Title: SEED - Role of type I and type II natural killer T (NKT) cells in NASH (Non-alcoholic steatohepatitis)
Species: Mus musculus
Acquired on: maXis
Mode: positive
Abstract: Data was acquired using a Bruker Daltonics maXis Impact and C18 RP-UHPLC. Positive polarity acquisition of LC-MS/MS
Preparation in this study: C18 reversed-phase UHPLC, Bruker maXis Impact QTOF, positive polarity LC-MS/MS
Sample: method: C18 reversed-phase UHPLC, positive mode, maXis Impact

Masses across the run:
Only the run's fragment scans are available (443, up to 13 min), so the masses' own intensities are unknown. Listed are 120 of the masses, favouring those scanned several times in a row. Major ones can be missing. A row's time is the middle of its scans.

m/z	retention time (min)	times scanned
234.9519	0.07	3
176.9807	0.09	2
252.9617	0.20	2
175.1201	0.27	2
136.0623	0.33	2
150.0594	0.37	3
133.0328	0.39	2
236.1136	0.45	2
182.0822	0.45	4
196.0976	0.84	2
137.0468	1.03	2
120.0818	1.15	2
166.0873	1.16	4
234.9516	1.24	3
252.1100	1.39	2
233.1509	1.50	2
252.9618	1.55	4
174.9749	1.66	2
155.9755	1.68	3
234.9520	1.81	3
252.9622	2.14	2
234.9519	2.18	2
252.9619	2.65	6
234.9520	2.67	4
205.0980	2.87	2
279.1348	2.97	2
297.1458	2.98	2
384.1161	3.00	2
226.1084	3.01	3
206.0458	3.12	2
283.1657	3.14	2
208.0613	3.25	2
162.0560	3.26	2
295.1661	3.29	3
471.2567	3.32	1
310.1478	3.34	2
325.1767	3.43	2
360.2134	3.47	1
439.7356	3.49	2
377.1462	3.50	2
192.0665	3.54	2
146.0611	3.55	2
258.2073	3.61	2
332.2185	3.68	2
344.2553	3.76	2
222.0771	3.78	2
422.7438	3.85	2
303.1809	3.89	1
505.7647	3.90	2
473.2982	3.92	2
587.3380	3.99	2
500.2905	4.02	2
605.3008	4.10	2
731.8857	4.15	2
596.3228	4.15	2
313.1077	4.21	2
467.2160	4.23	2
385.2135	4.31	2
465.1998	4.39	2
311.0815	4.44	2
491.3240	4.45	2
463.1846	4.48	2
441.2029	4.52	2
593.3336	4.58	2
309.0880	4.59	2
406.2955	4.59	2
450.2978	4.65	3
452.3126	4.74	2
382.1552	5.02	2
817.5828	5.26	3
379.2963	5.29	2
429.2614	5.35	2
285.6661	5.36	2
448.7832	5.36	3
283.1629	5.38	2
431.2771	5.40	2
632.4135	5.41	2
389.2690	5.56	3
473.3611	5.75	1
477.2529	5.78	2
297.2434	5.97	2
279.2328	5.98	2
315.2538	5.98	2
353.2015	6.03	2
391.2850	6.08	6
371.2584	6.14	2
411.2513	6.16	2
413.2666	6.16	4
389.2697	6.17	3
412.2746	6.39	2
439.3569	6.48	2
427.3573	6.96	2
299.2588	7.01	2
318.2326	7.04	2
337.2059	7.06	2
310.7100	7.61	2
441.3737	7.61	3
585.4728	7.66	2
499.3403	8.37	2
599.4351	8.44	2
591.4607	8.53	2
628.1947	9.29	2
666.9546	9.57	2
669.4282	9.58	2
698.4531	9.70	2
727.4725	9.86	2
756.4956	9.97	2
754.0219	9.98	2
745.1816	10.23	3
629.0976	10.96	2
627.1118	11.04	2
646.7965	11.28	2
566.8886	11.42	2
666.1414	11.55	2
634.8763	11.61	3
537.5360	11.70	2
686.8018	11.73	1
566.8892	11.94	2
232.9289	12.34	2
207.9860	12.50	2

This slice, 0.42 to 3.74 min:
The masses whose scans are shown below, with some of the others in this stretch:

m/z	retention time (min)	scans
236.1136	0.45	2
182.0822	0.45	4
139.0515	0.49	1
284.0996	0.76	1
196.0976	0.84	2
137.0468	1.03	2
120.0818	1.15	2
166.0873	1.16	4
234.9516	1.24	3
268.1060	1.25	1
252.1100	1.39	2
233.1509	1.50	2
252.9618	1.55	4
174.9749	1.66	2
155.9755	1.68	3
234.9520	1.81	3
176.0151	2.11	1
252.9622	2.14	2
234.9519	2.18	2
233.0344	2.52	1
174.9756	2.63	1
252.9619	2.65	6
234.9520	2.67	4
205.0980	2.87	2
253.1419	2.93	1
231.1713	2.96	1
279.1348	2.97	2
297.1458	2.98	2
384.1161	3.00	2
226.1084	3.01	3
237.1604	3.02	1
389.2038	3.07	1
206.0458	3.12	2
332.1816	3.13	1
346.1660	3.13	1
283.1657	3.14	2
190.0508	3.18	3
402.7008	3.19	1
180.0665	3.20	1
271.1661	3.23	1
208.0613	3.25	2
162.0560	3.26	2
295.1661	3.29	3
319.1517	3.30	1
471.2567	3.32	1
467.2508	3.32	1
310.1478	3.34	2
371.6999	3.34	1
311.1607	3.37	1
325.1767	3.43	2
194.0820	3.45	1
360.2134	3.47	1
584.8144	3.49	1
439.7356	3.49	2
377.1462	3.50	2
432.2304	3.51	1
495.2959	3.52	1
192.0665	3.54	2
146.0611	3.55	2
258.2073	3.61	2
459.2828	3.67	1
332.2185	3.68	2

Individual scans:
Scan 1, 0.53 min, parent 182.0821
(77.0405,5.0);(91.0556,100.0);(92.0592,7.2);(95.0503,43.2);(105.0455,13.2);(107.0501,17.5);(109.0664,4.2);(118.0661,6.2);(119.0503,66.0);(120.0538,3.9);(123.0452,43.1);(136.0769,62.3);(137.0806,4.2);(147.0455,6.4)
Neutral formula C9H11NO3 ([M+H]+); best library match Tyrosine, SMILES NC(Cc1ccc(O)cc1)C(=O)O.

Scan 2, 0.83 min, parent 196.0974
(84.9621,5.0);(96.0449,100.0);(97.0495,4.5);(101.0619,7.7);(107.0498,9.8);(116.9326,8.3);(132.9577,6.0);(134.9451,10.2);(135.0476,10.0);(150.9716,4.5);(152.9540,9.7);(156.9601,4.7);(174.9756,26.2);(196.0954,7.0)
Ion formula C10H14NO3+; adduct and structure open.
Candidates for C10H13NO3 [M+H]+, with the chance of each: 1-[5-(hydroxymethyl)oxolan-2-yl]pyridin-4-one, O=c1ccn(C2CCC(CO)O2)cc1, p=0.08 | 1-[5-(hydroxymethyl)oxolan-2-yl]pyridin-2-one, O=c1ccccn1C1CCC(CO)O1, p=0.04 | none of these, p=0.88

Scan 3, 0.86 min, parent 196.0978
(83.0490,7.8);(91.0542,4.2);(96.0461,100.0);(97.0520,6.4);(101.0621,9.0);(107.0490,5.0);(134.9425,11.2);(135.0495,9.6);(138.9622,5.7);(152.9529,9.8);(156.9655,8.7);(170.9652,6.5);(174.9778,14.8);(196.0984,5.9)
Ion formula C10H14NO3+; adduct and structure open. This scan alone may not settle the call.
Candidates for C10H13NO3 [M+H]+, with the chance of each: 1-[5-(hydroxymethyl)oxolan-2-yl]pyridin-4-one, O=c1ccn(C2CCC(CO)O2)cc1, p=0.08 | 1-[5-(hydroxymethyl)oxolan-2-yl]pyridin-2-one, O=c1ccccn1C1CCC(CO)O1, p=0.04 | none of these, p=0.88

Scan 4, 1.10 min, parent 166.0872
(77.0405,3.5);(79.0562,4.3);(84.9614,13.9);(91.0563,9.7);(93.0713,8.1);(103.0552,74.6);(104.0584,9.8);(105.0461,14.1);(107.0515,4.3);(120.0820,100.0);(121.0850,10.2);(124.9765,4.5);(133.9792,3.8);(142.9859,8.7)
C9H11NO2, seen as [M+H]+; assigned to Phenylalanine, NC(Cc1ccccc1)C(=O)O.
Candidates for C9H11NO2 [M+H]+, with the chance of each: Phenylalanine, NC(Cc1ccccc1)C(=O)O, p=0.91 | none of these, p=0.09

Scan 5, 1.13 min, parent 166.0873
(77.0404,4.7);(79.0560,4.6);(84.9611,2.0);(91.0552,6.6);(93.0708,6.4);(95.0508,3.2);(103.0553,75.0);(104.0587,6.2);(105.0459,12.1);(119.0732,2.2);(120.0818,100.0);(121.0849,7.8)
Neutral formula C9H11NO2 ([M+H]+); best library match Phenylalanine, SMILES NC(Cc1ccccc1)C(=O)O.

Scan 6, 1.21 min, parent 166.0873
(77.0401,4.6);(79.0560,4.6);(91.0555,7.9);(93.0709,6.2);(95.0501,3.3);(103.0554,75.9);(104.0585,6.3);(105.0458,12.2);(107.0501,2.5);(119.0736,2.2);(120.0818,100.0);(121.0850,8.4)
[M+H]+ of Phenylalanine (C9H11NO2); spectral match. NC(Cc1ccccc1)C(=O)O

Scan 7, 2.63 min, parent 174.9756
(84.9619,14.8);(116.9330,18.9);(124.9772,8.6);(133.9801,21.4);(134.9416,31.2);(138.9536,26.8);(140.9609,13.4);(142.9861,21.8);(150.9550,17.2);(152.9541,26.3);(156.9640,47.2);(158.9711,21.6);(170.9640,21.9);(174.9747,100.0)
Reads as inorganic or metal-containing ion.

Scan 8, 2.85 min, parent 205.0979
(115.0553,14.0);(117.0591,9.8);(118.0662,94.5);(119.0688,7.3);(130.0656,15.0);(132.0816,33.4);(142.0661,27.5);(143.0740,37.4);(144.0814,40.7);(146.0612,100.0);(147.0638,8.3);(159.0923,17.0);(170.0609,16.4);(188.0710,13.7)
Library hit: Tryptophan; C11H12N2O2; [M+H]+; NC(Cc1c[nH]c2ccccc12)C(=O)O.

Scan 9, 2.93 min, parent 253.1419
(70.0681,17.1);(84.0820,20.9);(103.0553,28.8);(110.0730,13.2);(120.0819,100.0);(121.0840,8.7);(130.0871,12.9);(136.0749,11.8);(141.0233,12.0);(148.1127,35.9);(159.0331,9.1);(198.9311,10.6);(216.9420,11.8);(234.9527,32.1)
Small ions: 148.1127 C10H14N+, 120.0819 C8H10N+, 84.0820 C5H10N+. No formula scored well. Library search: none.

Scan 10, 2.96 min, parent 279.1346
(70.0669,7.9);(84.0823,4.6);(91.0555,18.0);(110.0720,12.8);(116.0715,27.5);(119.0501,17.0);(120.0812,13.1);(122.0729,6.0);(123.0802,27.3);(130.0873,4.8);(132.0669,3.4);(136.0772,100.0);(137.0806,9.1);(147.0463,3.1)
[M+H]+ of C14H18N2O4. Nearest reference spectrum tyrosyl-proline, NC(Cc1ccc(O)cc1)C(=O)N1CCCC1C(=O)O; the fit is partial, so an isomer is as likely.

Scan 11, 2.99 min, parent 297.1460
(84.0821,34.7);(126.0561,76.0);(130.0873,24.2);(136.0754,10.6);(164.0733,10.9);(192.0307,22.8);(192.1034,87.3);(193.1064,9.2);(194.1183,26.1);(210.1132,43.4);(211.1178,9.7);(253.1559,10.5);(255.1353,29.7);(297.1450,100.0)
Ion C14H21N2O5+, likely [M+H]+ of C14H20N2O5; structure open. Likely class: Carboxylic acids and derivatives.
Candidates for C14H20N2O5 [M+H]+, with the chance of each: CC(=O)NC(CCCCn1cc(O)c(=O)cc1C)C(=O)O (in silico), p=0.07 | CC(=O)NC(CCCCn1ccc(=O)c(O)c1C)C(=O)O (in silico), p=0.05 | CC(=O)NC(CCCCNCC(=O)c1ccco1)C(=O)O (in silico), p=0.04 | none of these, p=0.84

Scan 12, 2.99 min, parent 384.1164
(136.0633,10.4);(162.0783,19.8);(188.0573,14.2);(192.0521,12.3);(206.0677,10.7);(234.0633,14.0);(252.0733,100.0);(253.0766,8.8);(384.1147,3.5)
Putatively S-N6-succinyladenosine (C14H17N5O8, [M+H]+): O=C(O)CC(Nc1ncnc2c1ncn2C1OC(CO)C(O)C1O)C(=O)O

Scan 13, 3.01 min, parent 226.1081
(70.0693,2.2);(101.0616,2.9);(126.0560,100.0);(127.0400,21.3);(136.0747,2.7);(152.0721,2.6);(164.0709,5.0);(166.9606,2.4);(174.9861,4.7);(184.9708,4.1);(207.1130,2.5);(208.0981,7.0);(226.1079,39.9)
Ion C11H16NO4+, likely [M+H]+ of C11H15NO4; structure open.
Candidates for C11H15NO4 [M+H]+, with the chance of each: 5-(3-hydroxy-2-methyl-4-oxo-1-pyridinyl)pentanoic acid, Cc1c(O)c(=O)ccn1CCCCC(=O)O, p=0.22 | none of these, p=0.78

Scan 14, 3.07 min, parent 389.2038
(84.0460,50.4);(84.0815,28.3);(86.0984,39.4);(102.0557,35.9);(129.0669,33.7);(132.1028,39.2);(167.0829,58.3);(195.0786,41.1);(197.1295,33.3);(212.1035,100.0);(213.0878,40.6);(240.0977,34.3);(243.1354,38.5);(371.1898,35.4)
[M+H]+ of C16H28N4O7; a weak lead is Glu-Gln-Leu, CC(C)CC(NC(=O)C(CCC(N)=O)NC(=O)C(N)CCC(=O)O)C(=O)O or something close to it.
Candidates for C16H28N4O7 [M+H]+, with the chance of each: Glu-Gln-Leu, CC(C)CC(NC(=O)C(CCC(N)=O)NC(=O)C(N)CCC(=O)O)C(=O)O, p=0.19 | Gln-Glu-Ile, CCC(C)C(NC(=O)C(CCC(=O)O)NC(=O)C(N)CCC(N)=O)C(=O)O, p=0.06 | Gln-Glu-Leu, CC(C)CC(NC(=O)C(CCC(=O)O)NC(=O)C(N)CCC(N)=O)C(=O)O, p=0.05 | Glu-Gln-Ile, CCC(C)C(NC(=O)C(CCC(N)=O)NC(=O)C(N)CCC(=O)O)C(=O)O, p=0.04 | none of these, p=0.66

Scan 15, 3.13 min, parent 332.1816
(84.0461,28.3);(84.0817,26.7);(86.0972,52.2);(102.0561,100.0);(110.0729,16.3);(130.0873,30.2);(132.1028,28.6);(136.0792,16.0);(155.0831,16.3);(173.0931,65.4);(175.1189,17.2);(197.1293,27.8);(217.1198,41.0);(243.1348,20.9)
Ion C14H26N3O6+, likely [M+H]+ of C14H25N3O6; structure open.

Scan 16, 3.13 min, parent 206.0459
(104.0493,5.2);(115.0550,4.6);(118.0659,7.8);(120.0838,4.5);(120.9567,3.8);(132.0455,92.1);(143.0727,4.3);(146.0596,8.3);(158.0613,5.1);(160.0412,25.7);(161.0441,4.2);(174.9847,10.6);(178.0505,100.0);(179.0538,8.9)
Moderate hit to xanthurenic acid, c1(O)cc(C(=O)O)nc2c(O)cccc12; C10H7NO4 as [M+H]+. The formula is firmer than the structure.

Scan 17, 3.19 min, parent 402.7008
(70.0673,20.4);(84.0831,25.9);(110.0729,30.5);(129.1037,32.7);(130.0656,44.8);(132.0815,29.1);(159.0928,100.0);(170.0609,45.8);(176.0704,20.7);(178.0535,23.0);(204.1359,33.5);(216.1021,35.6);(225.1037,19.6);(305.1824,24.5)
Small ions: 159.0928 C10H11N2+, 132.0815 C9H10N+, 130.0656 C9H8N+, 129.1037 C6H13N2O+. No formula scored well. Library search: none.

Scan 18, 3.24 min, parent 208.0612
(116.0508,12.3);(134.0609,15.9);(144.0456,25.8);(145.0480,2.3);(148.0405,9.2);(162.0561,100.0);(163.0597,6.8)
Ion C10H10NO4+, likely [M+H]+ of C10H9NO4; structure open.
Candidates for C10H9NO4 [M+H]+, with the chance of each: 2-(7-hydroxy-2-oxo-1,3-dihydroindol-3-yl)acetic acid, O=C(O)CC1C(=O)Nc2c(O)cccc21, p=0.14 | 2-(6-hydroxy-2-oxo-1,3-dihydroindol-3-yl)acetic acid, O=C(O)CC1C(=O)Nc2cc(O)ccc21, p=0.05 | 2-(5-hydroxy-2-oxo-1,3-dihydroindol-3-yl)acetic acid, O=C(O)CC1C(=O)Nc2ccc(O)cc21 (in silico), p=0.03 | none of these, p=0.78

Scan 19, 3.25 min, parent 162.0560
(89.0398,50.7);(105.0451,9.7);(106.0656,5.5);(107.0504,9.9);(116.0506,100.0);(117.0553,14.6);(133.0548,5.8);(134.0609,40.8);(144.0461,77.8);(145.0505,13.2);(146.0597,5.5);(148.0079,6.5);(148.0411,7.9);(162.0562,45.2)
Ion formula C9H8NO2+; adduct and structure open.

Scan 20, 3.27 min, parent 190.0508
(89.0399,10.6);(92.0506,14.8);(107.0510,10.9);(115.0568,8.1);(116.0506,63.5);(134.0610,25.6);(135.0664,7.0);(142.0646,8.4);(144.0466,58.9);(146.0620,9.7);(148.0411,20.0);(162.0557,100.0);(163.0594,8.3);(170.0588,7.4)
Appears at about the same time as scan 18, and the two masses fit one molecule, C10H9NO4, as [M+H]+ there and [M+H-H2O]+ here. So this ion is probably C10H8NO3+.

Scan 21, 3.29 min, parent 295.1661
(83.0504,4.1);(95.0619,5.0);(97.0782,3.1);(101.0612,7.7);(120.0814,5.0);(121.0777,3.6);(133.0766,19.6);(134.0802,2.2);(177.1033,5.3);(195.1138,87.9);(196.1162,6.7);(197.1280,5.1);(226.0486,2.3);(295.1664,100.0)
Tentative composition C15H23N2O4+.

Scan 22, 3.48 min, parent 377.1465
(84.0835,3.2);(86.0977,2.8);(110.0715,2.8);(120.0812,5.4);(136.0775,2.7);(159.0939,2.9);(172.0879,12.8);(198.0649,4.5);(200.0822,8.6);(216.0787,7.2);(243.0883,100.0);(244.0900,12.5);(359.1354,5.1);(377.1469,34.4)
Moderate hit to Riboflavin, OC(C(O)CO)C(O)Cn1c2nc(=O)[nH]c(=O)c-2nc2cc(C)c(C)cc21; C17H20N4O6 as [M+H]+. The formula is firmer than the structure.

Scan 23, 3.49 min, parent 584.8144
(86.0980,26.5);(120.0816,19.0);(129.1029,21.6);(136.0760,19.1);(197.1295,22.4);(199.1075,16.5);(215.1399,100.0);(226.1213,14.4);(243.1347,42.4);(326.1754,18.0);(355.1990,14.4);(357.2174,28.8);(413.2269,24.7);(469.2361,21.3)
Small ions: 120.0816 C8H10N+, 86.0980 C5H12N+. No formula scored well. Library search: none.

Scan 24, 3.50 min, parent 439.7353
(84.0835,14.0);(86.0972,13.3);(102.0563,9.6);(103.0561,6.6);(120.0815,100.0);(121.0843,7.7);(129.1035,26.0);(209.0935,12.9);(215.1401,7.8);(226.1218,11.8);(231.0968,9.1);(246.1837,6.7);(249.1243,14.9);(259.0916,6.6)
Small ions: 129.1035 C6H13N2O+, 120.0815 C8H10N+, 102.0563 C4H8NO2+, 86.0972 C5H12N+. No formula scored well. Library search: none.

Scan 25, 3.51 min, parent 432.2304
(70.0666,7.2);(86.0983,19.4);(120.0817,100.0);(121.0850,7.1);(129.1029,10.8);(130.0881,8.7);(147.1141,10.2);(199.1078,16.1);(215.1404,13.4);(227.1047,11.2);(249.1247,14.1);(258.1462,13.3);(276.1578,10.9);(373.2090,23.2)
Small ions: 130.0881 C6H12NO2+, 120.0817 C8H10N+, 70.0666 C4H8N+. No formula scored well. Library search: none.

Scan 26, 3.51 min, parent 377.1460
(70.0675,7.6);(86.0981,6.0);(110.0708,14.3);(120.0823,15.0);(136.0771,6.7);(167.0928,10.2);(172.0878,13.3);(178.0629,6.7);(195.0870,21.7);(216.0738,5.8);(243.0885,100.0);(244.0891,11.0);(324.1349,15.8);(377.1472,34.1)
Likely Riboflavin, Cc1cc2nc3c(=O)[nH]c(=O)nc-3n(CC(O)C(O)C(O)CO)c2cc1C (C17H20N4O6, [M+H]+).
Candidates for C17H20N4O6 [M+H]+, with the chance of each: Riboflavin, Cc1cc2nc3c(=O)[nH]c(=O)nc-3n(CC(O)C(O)C(O)CO)c2cc1C, p=0.81 | Cc1cc2nc(-c3nnco3)c(=O)n(CC(O)C(O)C(O)CO)c2cc1C, p=0.06 | Cc1cc2nc3[nH]c(=O)n(CC(O)C(O)C(O)CO)c(=O)c3nc2cc1C, p=0.04 | none of these, p=0.09

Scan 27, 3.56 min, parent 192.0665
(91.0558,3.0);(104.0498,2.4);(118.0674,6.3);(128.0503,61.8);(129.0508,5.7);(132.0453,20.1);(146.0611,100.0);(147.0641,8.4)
[M+H]+ of (2-oxo-2,3-dihydro-1H-indol-3-yl)acetic acid (C10H9NO3); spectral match. O=C(O)CC1C(=O)Nc2ccccc21 Ambiguous: 2-oxo-1,2,3,4-tetrahydroquinoline-4-carboxylic acid (O=C1CC(C(=O)O)c2ccccc2N1) fits too.

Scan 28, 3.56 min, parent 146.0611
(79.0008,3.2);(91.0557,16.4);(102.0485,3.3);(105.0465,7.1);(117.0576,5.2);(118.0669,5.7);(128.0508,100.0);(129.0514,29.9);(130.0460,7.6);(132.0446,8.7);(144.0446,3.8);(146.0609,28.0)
Ion formula C9H8NO+; adduct and structure open. Possibly formed in the source.

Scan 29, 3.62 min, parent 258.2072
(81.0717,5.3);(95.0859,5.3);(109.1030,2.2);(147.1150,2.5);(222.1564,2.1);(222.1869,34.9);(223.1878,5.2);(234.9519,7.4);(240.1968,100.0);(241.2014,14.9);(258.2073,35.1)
Ion C14H28NO3+, likely [M+H]+ of C14H27NO3; structure open.
Candidates for C14H27NO3 [M+H]+, with the chance of each: CC1NC(CCCCCCCC(=O)O)CCC1O, p=0.21 | none of these, p=0.79

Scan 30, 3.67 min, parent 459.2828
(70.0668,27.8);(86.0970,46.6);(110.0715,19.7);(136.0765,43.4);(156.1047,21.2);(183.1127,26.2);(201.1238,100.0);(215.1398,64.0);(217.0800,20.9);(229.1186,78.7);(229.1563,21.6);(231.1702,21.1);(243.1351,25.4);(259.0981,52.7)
Ion C21H39N4O7+, likely [M+H]+ of C21H38N4O7; structure open.

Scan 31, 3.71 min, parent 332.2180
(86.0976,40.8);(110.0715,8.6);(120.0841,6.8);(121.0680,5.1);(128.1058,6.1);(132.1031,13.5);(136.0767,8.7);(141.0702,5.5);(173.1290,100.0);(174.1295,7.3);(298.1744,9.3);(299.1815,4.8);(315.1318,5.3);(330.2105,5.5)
Tentative composition C15H30N3O5+.
Candidates for C15H29N3O5 [M+H]+, with the chance of each: Ser-Leu-Leu, CC(C)CC(NC(=O)C(CC(C)C)NC(=O)C(N)CO)C(=O)O, p=0.15 | Ser-Ile-Ile, CCC(C)C(NC(=O)C(NC(=O)C(N)CO)C(C)CC)C(=O)O, p=0.04 | Thr-Val-Leu, CC(C)CC(NC(=O)C(NC(=O)C(N)C(C)O)C(C)C)C(=O)O, p=0.04 | Ser-Ile-Leu, CCC(C)C(NC(=O)C(N)CO)C(=O)NC(CC(C)C)C(=O)O, p=0.04 | Ser-Leu-Ile, CCC(C)C(NC(=O)C(CC(C)C)NC(=O)C(N)CO)C(=O)O, p=0.03 | none of these, p=0.70

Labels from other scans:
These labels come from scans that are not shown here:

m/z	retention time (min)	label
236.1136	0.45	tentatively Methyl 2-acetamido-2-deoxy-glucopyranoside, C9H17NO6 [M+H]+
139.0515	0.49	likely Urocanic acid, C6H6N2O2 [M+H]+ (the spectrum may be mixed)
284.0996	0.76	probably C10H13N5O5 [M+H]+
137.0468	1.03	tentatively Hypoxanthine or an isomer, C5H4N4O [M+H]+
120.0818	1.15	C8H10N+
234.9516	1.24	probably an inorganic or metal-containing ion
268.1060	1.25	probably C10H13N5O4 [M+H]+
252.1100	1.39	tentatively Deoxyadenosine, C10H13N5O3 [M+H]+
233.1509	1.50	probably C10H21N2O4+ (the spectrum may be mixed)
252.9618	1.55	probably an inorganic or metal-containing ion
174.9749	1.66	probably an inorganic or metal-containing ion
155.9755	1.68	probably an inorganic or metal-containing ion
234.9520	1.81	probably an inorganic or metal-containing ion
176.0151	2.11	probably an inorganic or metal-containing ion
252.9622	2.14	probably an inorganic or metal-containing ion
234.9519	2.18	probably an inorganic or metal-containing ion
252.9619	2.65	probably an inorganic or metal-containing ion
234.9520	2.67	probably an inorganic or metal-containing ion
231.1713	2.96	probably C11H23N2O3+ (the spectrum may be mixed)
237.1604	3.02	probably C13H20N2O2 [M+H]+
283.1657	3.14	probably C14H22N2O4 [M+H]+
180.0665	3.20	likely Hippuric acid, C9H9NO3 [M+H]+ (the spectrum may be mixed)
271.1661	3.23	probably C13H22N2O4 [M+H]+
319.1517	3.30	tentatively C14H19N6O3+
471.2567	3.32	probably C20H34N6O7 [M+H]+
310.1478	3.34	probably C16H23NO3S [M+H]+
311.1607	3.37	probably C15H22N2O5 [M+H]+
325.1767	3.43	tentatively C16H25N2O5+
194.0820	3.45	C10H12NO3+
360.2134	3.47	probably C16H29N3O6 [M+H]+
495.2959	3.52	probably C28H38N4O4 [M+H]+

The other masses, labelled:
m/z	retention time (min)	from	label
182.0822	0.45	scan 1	putatively Tyrosine, C9H11NO3 [M+H]+
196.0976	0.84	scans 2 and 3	C10H14NO3+
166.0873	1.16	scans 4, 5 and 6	Phenylalanine, C9H11NO2 [M+H]+
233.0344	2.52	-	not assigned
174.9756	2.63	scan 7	probably an inorganic or metal-containing ion
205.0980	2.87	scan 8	putatively Tryptophan, C11H12N2O2 [M+H]+
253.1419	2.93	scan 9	not assigned
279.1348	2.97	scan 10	tentatively tyrosyl-proline or an isomer, C14H18N2O4 [M+H]+
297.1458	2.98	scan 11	probably C14H20N2O5 [M+H]+
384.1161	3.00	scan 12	putatively S-N6-succinyladenosine, C14H17N5O8 [M+H]+
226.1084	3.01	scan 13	probably C11H15NO4 [M+H]+
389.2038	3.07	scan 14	tentatively Glu-Gln-Leu or an isomer, C16H28N4O7 [M+H]+
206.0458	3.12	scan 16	tentatively xanthurenic acid or an isomer, C10H7NO4 [M+H]+
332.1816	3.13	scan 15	probably C14H25N3O6 [M+H]+
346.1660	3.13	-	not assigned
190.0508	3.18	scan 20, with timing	probably [M+H-H2O]+ of the molecule that gives 208.0613 (C10H9NO4)
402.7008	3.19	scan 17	not assigned
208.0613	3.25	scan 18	probably C10H9NO4 [M+H]+
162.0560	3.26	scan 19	C9H8NO2+
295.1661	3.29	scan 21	tentatively C15H23N2O4+
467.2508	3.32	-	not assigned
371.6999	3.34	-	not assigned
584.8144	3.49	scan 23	not assigned
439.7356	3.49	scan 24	not assigned
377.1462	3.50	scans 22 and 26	likely Riboflavin, C17H20N4O6 [M+H]+
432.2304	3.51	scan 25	not assigned
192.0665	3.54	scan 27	putatively (2-oxo-2,3-dihydro-1H-indol-3-yl)acetic acid or an isomer, C10H9NO3 [M+H]+
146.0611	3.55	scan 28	C9H8NO+
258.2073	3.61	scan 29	probably C14H27NO3 [M+H]+
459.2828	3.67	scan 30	probably C21H38N4O7 [M+H]+
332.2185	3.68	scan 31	tentatively C15H30N3O5+

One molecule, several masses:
- At 3.25 min, 2 masses probably come from one molecule, C10H9NO4: 208.0613 [M+H]+ and 190.0508 [M+H-H2O]+.